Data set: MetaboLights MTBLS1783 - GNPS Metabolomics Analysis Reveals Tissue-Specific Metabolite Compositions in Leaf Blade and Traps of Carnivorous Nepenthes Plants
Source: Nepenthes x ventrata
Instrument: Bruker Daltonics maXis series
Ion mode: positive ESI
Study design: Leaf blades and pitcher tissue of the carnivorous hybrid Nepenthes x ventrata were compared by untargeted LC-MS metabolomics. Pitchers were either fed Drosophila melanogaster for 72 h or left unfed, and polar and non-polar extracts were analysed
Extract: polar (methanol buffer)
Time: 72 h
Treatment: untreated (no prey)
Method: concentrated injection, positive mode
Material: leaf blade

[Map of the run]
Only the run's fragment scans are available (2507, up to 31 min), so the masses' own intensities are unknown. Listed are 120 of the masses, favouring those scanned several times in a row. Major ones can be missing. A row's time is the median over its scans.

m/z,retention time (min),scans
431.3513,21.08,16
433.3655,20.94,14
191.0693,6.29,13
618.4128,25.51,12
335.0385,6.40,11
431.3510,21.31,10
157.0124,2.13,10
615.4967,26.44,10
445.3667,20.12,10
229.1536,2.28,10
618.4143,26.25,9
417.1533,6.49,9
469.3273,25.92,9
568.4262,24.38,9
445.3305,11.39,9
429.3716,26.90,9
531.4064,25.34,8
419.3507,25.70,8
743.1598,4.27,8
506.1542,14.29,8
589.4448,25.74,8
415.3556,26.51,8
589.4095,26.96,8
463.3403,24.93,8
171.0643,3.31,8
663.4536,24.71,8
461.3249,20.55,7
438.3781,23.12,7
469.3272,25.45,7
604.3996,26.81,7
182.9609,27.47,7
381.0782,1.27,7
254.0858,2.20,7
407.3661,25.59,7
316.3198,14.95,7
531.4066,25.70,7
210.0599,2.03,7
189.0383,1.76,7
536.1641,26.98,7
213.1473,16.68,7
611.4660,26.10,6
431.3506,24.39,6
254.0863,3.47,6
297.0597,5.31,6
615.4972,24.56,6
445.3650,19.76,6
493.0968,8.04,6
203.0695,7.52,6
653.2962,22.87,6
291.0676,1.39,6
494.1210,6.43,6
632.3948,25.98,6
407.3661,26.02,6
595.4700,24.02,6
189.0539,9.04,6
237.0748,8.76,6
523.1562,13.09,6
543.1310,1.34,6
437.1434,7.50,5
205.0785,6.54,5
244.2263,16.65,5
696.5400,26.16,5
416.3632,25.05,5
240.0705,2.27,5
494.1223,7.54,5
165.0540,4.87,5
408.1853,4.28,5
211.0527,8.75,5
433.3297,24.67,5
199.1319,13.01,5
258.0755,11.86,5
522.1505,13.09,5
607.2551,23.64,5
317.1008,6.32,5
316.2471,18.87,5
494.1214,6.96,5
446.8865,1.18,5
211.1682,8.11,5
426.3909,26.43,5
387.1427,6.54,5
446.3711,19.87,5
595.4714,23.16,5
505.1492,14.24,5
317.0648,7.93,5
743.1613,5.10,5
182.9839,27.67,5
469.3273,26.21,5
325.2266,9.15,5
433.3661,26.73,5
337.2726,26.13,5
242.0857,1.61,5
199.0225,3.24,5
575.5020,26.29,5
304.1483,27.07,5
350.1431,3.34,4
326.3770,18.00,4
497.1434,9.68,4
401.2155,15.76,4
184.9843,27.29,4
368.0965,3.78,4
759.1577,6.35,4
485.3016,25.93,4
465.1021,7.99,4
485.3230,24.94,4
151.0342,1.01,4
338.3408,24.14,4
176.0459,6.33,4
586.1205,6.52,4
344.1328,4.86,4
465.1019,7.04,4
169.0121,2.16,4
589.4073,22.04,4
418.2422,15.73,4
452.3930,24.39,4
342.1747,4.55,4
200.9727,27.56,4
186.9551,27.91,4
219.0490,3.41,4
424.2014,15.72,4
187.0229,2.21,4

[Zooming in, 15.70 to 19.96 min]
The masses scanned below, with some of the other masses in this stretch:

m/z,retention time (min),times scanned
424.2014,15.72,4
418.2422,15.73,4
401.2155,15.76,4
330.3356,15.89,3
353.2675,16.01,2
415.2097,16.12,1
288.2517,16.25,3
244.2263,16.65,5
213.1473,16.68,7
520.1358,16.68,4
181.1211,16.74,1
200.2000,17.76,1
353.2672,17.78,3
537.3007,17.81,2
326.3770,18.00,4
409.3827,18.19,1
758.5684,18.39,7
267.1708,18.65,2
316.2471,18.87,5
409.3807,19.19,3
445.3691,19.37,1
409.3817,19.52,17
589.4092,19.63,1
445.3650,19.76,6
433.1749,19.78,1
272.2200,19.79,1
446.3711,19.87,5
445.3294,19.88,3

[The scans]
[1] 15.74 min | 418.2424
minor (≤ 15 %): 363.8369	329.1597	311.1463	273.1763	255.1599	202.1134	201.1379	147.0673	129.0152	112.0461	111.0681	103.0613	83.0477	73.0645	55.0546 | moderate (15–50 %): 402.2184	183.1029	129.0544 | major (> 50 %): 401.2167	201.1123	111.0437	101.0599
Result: Composition C20H36NO8+; not identified further.
Assigned peaks: 401.2167: C20H33O8+ (loss of NH3) | 329.1597: C16H25O7+ (loss of C4H11NO) | 255.1599: C14H23O4+ | 201.1123: C10H17O4+ | 183.1029: C13H13N+• | 129.0544: C6H9O3+ | 111.0437: C6H7O2+ | 101.0599: C5H9O2+ | 73.0645: C4H9O+ | 55.0546: C4H7+

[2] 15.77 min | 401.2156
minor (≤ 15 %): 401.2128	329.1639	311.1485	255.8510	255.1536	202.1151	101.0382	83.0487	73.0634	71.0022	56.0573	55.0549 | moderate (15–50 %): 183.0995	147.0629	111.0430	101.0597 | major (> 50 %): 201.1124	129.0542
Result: Composition C20H33O8+; not identified further. Likely class: Carboxylic acids and derivatives.
Assigned peaks: 401.2128: C20H33O8+ precursor | 311.1485: C16H23O6+ (loss of C4H10O2) | 201.1124: C10H17O4+ | 129.0542: C6H9O3+ | 111.0430: C6H7O2+ | 101.0597: C5H9O2+ | 101.0382: C8H5+ | 83.0487: C5H7O+ | 55.0549: C4H7+

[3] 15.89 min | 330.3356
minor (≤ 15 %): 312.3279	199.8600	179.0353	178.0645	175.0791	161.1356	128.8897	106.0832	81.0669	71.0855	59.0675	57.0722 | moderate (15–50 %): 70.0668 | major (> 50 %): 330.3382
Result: Ion formula probably C20H44NO2+.

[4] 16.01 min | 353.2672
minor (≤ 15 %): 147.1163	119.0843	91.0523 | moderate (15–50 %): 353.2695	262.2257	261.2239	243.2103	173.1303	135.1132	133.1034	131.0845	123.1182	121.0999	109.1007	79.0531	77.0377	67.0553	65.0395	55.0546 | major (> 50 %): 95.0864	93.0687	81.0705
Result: Likely the lipid MG 18:3 (C21H36O4, [M+H]+).
Assigned peaks: 353.2695: C21H37O4+ precursor | 243.2103: C18H27+ | 147.1163: C11H15+ | 131.0845: C10H11+ | 121.0999: C9H13+ | 119.0843: C9H11+ | 109.1007: C8H13+ | 93.0687: C7H9+ | 81.0705: C6H9+ | 79.0531: C6H7+ | 77.0377: C6H5+ | 65.0395: C5H5+ | 55.0546: C4H7+

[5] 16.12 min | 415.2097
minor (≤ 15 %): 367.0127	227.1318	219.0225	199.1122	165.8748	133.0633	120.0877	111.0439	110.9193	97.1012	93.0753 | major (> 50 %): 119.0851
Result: Composition C24H31O6+; not identified further.
Assigned peaks: 199.1122: C14H15O+ | 119.0851: C9H11+ | 111.0439: C6H7O2+ | 97.1012: C7H13+
Ranked candidates for C24H30O6 [M+H]+: Austinoneol, C=C1C2(C)CC3=C(C)C4(C=CC(=O)OC4(C)C)CCC3(C)C1(C(=O)OC)C(=O)C2O 0.12 | other 0.88

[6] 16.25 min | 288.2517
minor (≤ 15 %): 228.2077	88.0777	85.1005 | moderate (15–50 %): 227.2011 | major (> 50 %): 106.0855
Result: [M+H]+ of C16H33NO3: Lauryl diethanolamide, CCCCCCCCCCCC(=O)N(CCO)CCO, or an isomer much like it. Likely class: Fatty Acyls.
Assigned peaks: 227.2011: C14H27O2+ (loss of C2H7NO) | 106.0855: C4H12NO2+ | 85.1005: C6H13+
Ranked candidates for C16H33NO3 [M+H]+: Lauryl diethanolamide, CCCCCCCCCCCC(=O)N(CCO)CCO 0.15 | other 0.85

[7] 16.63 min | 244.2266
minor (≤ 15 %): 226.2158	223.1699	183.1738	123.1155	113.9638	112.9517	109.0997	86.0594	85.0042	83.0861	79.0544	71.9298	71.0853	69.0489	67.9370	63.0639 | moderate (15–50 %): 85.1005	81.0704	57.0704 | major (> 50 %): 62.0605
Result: Fragments are those of a N-acylethanolamine. Mass fits NAE 12:0, C14H29NO2, as [M+H]+.
Assigned peaks: 226.2158: C14H28NO+ (loss of H2O) | 183.1738: C12H23O+ (loss of C2H7NO) | 86.0594: C4H8NO+ | 85.1005: C6H13+ | 83.0861: C6H11+ | 81.0704: C6H9+ | 79.0544: C6H7+ | 71.0853: C5H11+ | 62.0605: C2H8NO+ | 57.0704: C4H9+

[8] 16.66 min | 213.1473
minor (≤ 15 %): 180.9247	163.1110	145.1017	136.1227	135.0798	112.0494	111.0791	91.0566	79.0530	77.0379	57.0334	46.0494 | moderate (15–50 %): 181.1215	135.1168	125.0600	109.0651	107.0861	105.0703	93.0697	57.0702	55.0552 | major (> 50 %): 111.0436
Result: Ion C12H21O3+, likely [M+H]+ of C12H20O3; structure open.
Assigned peaks: 181.1215: C11H17O2+ (loss of CH4O) | 163.1110: C11H15O+ | 145.1017: C11H13+ | 135.1168: C10H15+ (loss of C2H6O3) | 135.0798: C9H11O+ | 125.0600: C7H9O2+ (loss of C5H12O) | 111.0436: C6H7O2+ | 109.0651: C7H9O+ | 107.0861: C8H11+ | 105.0703: C8H9+ | 93.0697: C7H9+ | 77.0379: C6H5+ | 57.0702: C4H9+ | 57.0334: C3H5O+

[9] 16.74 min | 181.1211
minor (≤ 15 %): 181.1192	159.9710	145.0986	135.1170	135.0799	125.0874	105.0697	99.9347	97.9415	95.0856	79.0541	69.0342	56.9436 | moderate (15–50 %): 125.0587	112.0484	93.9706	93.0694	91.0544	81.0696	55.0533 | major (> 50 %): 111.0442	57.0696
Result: Ion C11H17O2+, likely [M+H]+ of C11H16O2; structure open.
Assigned peaks: 135.1170: C10H15+ (loss of CH2O2) | 135.0799: C9H11O+ (loss of C2H6O) | 125.0587: C7H9O2+ (loss of C4H8) | 111.0442: C6H7O2+ (loss of C5H10) | 105.0697: C8H9+ (loss of C3H8O2) | 95.0856: C7H11+ (loss of C4H6O2) | 93.0694: C7H9+ (loss of C4H8O2) | 91.0544: C7H7+ (loss of C4H10O2) | 81.0696: C6H9+ | 79.0541: C6H7+ | 69.0342: C4H5O+ | 57.0696: C4H9+ | 55.0533: C4H7+
Ranked candidates for C11H16O2 [M+H]+: 2-tert-Butyl-4-methoxyphenol, COc1ccc(O)c(C(C)(C)C)c1 0.22 | Olivetol, CCCCCc1cc(O)cc(O)c1 0.04 | other 0.74

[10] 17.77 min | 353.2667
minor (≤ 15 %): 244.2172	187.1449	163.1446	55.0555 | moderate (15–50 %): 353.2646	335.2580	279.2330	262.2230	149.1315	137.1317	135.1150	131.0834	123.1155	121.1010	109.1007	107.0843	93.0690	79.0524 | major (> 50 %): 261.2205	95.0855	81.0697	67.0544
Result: Ion C21H37O4+, likely [M+H]+ of C21H36O4; structure open.
Assigned peaks: 353.2646: C21H37O4+ precursor | 335.2580: C21H35O3+ (loss of H2O) | 261.2205: C18H29O+ (loss of C3H8O3) | 244.2172: C18H28+• | 149.1315: C11H17+ | 137.1317: C10H17+ | 121.1010: C9H13+ | 109.1007: C8H13+ | 107.0843: C8H11+ | 95.0855: C7H11+ | 93.0690: C7H9+ | 81.0697: C6H9+ | 67.0544: C5H7+

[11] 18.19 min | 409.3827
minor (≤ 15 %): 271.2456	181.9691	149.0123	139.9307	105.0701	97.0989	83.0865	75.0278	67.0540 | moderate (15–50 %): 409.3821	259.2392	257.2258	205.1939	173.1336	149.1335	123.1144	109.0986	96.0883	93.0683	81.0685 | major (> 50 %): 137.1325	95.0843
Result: Ion formula probably C30H49+.

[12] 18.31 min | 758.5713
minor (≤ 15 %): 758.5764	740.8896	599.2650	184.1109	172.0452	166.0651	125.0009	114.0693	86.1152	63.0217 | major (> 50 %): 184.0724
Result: Ion C42H81NO8P+, likely [M+H]+ of C42H80NO8P; structure open.
Assigned peaks: 758.5764: C42H81NO8P+ precursor | 184.1109: C13H14N+ | 184.0724: C5H15NO4P+ | 166.0651: C12H8N+

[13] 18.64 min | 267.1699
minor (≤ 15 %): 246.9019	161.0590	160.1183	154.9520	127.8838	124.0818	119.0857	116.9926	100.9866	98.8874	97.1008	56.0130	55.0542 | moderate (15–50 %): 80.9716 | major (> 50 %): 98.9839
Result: Composition C12H28O4P+; not identified further. Likely class: Organic phosphoric acids and derivatives. This scan alone may not settle the call.
Assigned peaks: 119.0857: C9H11+ | 98.9839: H4O4P+ | 97.1008: C7H13+ | 55.0542: C4H7+
Ranked candidates for C12H27O4P [M+H]+: Tributyl phosphate, CCCCOP(=O)(OCCCC)OCCCC 0.20 | Triisobutyl phosphate, CC(C)COP(=O)(OCC(C)C)OCC(C)C 0.03 | other 0.77

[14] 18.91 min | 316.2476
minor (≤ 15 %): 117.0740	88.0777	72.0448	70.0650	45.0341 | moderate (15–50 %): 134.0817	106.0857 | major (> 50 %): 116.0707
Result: Composition C17H34NO4+; not identified further. Likely class: Fatty Acyls.
Assigned peaks: 134.0817: C5H12NO3+ | 116.0707: C5H10NO2+ | 106.0857: C4H12NO2+ | 72.0448: C3H6NO+ | 70.0650: C4H8N+ | 45.0341: C2H5O+

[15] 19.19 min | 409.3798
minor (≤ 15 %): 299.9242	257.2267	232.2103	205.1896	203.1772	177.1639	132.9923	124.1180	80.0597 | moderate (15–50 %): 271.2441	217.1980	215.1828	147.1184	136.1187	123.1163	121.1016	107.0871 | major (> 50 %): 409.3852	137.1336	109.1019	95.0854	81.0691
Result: By mass alone: 123.1163 C9H15+, 121.1016 C9H13+, 109.1019 C8H13+, 95.0854 C7H11+, 81.0691 C6H9+. No confident formula. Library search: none.

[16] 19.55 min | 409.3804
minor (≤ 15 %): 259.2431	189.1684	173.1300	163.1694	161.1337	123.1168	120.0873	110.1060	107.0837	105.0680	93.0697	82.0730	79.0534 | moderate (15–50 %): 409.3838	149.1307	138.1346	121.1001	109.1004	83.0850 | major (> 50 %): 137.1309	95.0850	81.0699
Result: Composition C30H49+; not identified further.
Assigned peaks: 409.3838: C30H49+ precursor | 259.2431: C19H31+ | 123.1168: C9H15+ | 121.1001: C9H13+ | 109.1004: C8H13+ | 95.0850: C7H11+ | 93.0697: C7H9+ | 83.0850: C6H11+ | 81.0699: C6H9+ | 79.0534: C6H7+

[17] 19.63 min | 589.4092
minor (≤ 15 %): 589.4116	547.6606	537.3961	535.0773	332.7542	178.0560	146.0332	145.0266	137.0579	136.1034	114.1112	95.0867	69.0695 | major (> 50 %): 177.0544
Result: Ion formula probably C35H57O7+. This scan alone may not settle the call.
Assigned peaks: 589.4116: C35H57O7+ precursor | 177.0544: C10H9O3+ | 69.0695: C5H9+
Ranked candidates for C35H56O7 [M+H]+: COc1cc(C=CC(=O)OCC2COC(=O)CCCCCCCCCCCCCCCCCCCCCO2)ccc1O 0.22 | other 0.78

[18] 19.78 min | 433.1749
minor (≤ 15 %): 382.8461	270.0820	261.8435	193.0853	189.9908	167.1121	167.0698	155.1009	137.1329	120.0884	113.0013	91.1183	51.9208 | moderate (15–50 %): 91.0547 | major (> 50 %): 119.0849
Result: By mass alone: 137.1329 C10H17+, 119.0849 C9H11+, 91.0547 C7H7+. No confident formula. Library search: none.

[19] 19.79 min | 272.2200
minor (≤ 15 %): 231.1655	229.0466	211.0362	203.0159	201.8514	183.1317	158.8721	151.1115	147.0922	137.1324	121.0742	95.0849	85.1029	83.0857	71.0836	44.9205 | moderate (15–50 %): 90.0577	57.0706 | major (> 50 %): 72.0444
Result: [M+H]+ of C15H29NO3; a weak lead is 3-(dodecanoylamino)propanoic acid, CCCCCCCCCCCC(=O)NCCC(=O)O or something close to it.
Assigned peaks: 137.1324: C10H17+ | 95.0849: C7H11+ | 83.0857: C6H11+ | 72.0444: C3H6NO+ | 57.0706: C4H9+

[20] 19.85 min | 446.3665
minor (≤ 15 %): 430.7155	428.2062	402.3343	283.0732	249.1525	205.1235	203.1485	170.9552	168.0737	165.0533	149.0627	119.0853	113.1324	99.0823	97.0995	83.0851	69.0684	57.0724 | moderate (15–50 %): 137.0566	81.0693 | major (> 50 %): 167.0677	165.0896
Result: By mass alone: 119.0853 C9H11+, 113.1324 C8H17+, 83.0851 C6H11+, 81.0693 C6H9+. No confident formula. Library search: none.

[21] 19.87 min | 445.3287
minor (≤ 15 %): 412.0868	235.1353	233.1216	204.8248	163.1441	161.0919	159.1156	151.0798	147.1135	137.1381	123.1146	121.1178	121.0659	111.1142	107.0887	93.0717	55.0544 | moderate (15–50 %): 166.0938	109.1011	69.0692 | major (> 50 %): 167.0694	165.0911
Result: Ion formula probably C28H45O4+.
Assigned peaks: 167.0694: C9H11O3+ | 165.0911: C10H13O2+ | 159.1156: C12H15+ | 109.1011: C8H13+ | 69.0692: C5H9+ | 55.0544: C4H7+

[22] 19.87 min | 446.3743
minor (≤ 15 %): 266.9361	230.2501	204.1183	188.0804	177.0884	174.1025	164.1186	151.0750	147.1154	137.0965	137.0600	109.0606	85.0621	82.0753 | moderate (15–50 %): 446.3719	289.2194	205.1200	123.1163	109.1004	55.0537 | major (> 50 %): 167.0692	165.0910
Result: By mass alone: 137.0965 C9H13O+, 123.1163 C9H15+, 109.1004 C8H13+, 55.0537 C4H7+. No confident formula. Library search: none.

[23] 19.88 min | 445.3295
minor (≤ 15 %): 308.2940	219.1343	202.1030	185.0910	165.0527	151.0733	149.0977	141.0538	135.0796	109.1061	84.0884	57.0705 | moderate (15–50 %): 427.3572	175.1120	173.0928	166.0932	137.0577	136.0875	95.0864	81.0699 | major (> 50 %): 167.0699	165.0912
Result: Ion formula probably C28H45O4+.
Assigned peaks: 175.1120: C12H15O+ | 167.0699: C9H11O3+ | 165.0912: C10H13O2+ | 141.0538: C7H9O3+ | 136.0875: C9H12O+• | 135.0796: C9H11O+ | 81.0699: C6H9+ | 57.0705: C4H9+
Ranked candidates for C28H48O6 [M+H-2H2O]+: Brassinolide, CC(C)C(C)C(O)C(O)C(C)C1CCC2C3COC(=O)C4CC(O)C(O)CC4(C)C3CCC12C 0.24 | other 0.76

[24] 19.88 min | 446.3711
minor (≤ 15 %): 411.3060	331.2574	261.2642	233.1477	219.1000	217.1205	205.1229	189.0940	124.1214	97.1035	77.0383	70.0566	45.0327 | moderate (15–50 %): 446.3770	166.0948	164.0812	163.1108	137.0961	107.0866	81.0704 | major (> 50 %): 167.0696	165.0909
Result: Ion formula probably C29H49O3+. The selected precursor is its M+1 isotope peak.

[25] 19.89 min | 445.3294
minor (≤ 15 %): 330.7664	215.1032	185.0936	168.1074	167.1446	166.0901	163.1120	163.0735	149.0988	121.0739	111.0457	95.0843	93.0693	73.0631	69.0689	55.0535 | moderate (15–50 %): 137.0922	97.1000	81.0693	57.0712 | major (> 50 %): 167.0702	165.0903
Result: Ion formula probably C28H45O4+.
Assigned peaks: 167.0702: C9H11O3+ | 165.0903: C10H13O2+ | 163.1120: C11H15O+ | 97.1000: C7H13+ | 95.0843: C7H11+ | 93.0693: C7H9+ | 81.0693: C6H9+ | 69.0689: C5H9+ | 55.0535: C4H7+

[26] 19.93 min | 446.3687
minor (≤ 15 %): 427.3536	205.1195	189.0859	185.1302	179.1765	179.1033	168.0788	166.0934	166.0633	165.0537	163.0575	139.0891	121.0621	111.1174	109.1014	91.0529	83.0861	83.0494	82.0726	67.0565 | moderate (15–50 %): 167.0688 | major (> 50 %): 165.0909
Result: Ion formula probably C29H49O3+. The selected precursor is its M+1 isotope peak.

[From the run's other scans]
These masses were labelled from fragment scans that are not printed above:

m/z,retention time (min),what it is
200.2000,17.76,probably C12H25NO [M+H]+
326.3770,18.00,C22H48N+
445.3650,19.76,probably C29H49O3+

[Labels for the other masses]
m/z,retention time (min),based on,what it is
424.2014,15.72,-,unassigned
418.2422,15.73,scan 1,C20H36NO8+
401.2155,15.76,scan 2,C20H33O8+
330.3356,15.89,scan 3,tentatively C20H44NO2+
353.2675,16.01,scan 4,"likely MG 18:3, C21H36O4 [M+H]+"
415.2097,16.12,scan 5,C24H31O6+
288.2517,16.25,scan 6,"Lauryl diethanolamide or an isomer, C16H33NO3 [M+H]+, usually a lab contaminant"
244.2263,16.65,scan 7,"NAE 12:0, C14H29NO2 [M+H]+"
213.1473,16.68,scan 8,probably C12H20O3 [M+H]+
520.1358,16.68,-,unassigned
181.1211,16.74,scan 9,probably C11H16O2 [M+H]+
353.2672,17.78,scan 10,probably C21H36O4 [M+H]+
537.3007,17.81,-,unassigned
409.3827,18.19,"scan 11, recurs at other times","tentatively C30H49+ (perhaps background, or a peak's tail)"
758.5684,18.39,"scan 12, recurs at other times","probably C42H80NO8P [M+H]+ (perhaps background, or a peak's tail)"
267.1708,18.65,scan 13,probably C12H28O4P+
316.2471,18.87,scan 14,C17H34NO4+
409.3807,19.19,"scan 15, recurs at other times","unassigned (perhaps background, or a peak's tail)"
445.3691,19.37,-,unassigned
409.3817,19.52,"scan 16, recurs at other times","C30H49+ (perhaps background, or a peak's tail)"
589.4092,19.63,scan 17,tentatively C35H57O7+
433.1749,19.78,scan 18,unassigned
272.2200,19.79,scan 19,"tentatively 3-(dodecanoylamino)propanoic acid or an isomer, C15H29NO3 [M+H]+"
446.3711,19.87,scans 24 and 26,perhaps an isotope peak of C29H49O3+
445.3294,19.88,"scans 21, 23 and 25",tentatively C28H45O4+